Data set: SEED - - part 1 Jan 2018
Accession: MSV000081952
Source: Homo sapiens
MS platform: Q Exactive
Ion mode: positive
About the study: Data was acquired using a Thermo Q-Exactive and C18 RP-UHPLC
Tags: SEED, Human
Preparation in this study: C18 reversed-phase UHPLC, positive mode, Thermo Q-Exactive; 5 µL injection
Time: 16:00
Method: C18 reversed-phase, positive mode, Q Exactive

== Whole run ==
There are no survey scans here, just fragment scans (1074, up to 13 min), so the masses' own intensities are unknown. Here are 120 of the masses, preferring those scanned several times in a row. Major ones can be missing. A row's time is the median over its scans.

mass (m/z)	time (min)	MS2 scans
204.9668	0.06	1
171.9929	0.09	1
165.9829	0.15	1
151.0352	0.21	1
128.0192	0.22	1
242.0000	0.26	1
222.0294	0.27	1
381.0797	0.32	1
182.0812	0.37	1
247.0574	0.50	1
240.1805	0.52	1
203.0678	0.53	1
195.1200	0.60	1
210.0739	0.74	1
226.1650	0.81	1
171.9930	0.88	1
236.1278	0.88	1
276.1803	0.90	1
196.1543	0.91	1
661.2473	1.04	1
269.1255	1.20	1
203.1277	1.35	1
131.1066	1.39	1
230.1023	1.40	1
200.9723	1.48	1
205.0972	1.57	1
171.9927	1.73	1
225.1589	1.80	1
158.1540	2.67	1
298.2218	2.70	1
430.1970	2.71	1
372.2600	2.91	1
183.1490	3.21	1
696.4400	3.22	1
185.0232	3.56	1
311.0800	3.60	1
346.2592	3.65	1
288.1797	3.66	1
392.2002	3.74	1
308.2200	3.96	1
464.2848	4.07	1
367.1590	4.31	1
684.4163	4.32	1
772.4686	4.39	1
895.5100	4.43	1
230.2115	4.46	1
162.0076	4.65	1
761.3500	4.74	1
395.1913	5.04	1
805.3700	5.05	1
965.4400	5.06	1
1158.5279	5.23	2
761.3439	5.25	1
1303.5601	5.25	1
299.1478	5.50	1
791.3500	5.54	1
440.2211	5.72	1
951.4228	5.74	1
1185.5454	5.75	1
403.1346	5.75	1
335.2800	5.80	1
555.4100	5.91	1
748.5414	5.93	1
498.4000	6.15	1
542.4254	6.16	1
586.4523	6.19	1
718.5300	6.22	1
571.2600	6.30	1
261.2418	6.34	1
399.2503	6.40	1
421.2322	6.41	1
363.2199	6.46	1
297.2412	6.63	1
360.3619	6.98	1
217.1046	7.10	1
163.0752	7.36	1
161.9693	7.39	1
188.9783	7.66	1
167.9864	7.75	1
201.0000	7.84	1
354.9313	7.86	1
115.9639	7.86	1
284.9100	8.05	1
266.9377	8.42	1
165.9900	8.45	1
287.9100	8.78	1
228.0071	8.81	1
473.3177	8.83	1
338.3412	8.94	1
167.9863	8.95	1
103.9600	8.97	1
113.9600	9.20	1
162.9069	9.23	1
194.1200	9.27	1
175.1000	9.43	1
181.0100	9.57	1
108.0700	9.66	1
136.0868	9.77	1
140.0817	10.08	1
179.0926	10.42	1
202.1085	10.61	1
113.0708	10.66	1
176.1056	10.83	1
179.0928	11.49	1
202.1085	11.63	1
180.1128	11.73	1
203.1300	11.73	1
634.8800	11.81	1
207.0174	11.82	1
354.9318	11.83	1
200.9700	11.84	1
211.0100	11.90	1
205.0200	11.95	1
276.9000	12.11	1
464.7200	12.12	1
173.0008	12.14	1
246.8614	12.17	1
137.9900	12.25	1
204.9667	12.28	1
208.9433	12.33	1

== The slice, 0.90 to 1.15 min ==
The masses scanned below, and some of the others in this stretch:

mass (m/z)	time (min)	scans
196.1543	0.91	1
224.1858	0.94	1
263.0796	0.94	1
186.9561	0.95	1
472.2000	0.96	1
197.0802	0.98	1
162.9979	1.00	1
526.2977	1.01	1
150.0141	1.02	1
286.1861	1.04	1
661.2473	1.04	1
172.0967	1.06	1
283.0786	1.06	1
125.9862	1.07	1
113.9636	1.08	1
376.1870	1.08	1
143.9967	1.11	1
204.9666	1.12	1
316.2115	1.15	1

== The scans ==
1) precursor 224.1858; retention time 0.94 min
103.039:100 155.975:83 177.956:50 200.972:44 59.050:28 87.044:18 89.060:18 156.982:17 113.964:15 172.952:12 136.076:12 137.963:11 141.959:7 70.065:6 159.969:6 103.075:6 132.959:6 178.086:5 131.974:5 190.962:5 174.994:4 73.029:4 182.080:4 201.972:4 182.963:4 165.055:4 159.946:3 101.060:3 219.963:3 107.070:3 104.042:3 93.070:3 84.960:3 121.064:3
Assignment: Ion formula probably C10H26NO4+. The call may need more than this one scan. Much of the strong signal is not assigned to this ion.

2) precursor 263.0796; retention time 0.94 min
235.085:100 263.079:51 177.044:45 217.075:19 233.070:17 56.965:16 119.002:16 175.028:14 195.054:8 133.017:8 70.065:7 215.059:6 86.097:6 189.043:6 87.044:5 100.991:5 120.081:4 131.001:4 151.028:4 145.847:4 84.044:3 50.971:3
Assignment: Likely metal adduct ion.

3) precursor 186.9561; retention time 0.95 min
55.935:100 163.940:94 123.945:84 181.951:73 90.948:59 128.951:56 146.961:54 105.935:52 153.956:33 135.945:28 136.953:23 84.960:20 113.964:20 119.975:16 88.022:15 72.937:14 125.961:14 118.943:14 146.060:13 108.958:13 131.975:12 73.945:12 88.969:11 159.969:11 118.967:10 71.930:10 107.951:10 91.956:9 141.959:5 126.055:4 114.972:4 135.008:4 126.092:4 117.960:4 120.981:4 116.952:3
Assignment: Likely inorganic or metal-containing ion.

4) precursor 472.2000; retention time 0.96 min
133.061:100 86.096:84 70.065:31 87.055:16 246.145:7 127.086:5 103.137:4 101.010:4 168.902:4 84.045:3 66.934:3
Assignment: Low-mass fragments fit 87.055 C3H7N2O+, 86.096 C5H12N+, 70.065 C4H8N+. Commonly read as 86.096 (leucine or isoleucine immonium), 70.065 (proline immonium), though other structures fit. No formula scored well. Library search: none.

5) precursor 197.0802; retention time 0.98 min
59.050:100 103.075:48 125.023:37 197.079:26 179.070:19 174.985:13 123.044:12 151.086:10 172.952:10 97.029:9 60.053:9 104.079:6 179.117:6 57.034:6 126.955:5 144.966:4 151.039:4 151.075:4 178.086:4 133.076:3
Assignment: Ion formula probably C10H13O4+.
Assigned peaks: 57.034 = C3H5O+; 59.050 = C3H7O+; 97.029 = C5H5O2+; 123.044 = C7H7O2+; 125.023 = C6H5O3+; 179.070 = C10H11O3+; 197.079 = C10H13O4+ precursor

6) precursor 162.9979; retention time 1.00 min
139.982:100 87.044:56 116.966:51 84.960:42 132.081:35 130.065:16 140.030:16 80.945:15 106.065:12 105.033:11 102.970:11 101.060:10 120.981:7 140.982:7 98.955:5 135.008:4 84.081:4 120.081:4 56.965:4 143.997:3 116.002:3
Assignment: Likely inorganic or metal-containing ion. A better scan would help confirm this.

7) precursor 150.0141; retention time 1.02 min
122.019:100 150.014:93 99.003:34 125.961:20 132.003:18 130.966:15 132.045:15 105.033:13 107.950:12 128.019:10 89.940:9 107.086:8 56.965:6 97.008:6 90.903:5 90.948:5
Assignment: Losses from the precursor: H2O to 132.003, CO to 122.019. No formula scored well. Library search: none.

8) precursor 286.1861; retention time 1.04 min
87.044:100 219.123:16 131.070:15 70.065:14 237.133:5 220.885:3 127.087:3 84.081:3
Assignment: Ion formula probably C11H28NO7+.
Structure candidates for C11H24O7 [M+NH4]+, most likely first: COC(O)COCCOCCOCCOCCO 15%; none of these 85%
Assigned peaks: 87.044 = C4H7O2+; 131.070 = C6H11O3+; 219.123 = C10H19O5+; 237.133 = C10H21O6+

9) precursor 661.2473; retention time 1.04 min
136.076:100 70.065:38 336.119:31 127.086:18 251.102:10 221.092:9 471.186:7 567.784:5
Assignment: Low-mass fragments fit 136.076 C8H10NO+, 70.065 C4H8N+. Commonly read as 136.076 (tyrosine immonium), 70.065 (proline immonium), though other structures fit. No formula scored well. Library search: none.

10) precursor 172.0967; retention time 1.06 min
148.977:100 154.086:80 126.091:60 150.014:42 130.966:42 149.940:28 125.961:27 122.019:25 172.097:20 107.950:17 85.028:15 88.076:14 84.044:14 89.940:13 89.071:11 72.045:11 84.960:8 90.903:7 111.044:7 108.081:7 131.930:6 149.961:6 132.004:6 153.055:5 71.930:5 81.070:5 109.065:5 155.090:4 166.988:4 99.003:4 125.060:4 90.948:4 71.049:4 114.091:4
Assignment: C8H14NO3+; most likely C8H13NO3 as [M+H]+. No structure assigned. Much of the strong signal is not assigned to this ion.

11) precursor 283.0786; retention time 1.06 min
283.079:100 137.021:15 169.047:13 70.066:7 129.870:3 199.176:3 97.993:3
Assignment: Losses from the precursor: C6H10O4 to 137.021. Low-mass fragments fit 70.066 C4H8N+. Commonly read as 70.066 (proline immonium), though other structures fit. No formula scored well. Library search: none.

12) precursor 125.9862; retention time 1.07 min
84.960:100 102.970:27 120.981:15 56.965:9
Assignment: Reads as calcium adduct ion (CaC3H4NO2+).

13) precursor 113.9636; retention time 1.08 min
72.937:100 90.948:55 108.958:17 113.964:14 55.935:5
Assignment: Reads as iron adduct ion (FeC2H4NO+).

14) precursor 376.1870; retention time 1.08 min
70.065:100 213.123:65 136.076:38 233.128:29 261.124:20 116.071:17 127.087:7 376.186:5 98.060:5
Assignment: [M+H]+ of C19H25N3O5; probably Tyr-Pro-Pro, NC(Cc1ccc(O)cc1)C(=O)N1CCCC1C(=O)N1CCCC1C(=O)O or a near isomer.
Assigned peaks: 70.065 = C4H8N+; 98.060 = C5H8NO+; 116.071 = C5H10NO2+; 127.087 = C6H11N2O+; 136.076 = C8H10NO+; 213.123 = C10H17N2O3+; 233.128 = C13H17N2O2+; 261.124 = C14H17N2O3+; 376.186 = C19H26N3O5+ precursor

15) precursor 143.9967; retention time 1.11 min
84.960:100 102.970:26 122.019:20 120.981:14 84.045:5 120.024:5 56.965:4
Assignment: Likely inorganic or metal-containing ion.

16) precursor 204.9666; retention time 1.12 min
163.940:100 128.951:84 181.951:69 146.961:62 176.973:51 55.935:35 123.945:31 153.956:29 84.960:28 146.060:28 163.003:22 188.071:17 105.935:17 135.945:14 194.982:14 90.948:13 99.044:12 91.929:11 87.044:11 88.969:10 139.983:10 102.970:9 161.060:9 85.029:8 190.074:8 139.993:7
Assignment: Likely inorganic or metal-containing ion.

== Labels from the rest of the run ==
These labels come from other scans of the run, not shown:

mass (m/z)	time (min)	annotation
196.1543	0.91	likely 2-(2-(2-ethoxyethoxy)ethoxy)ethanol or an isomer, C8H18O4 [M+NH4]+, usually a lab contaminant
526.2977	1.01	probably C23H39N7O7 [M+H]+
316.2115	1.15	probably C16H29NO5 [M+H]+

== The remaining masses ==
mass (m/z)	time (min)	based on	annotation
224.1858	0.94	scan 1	tentatively C10H26NO4+ (the spectrum may be mixed)
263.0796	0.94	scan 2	probably a metal adduct ion
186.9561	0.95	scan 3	probably an inorganic or metal-containing ion
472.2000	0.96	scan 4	unknown
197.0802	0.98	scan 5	tentatively C10H13O4+
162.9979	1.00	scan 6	probably an inorganic or metal-containing ion
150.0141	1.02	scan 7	unknown
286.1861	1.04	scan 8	tentatively C11H28NO7+
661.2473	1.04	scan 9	unknown
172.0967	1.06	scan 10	probably C8H13NO3 [M+H]+ (the spectrum may be mixed)
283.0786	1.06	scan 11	unknown
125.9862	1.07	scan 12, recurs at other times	probably a calcium adduct ion (perhaps background, or a peak's tail)
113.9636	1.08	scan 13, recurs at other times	probably an iron adduct ion (perhaps background, or a peak's tail)
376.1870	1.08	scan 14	likely Tyr-Pro-Pro or an isomer, C19H25N3O5 [M+H]+
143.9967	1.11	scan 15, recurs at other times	probably an inorganic or metal-containing ion (perhaps background, or a peak's tail)
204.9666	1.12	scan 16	probably an inorganic or metal-containing ion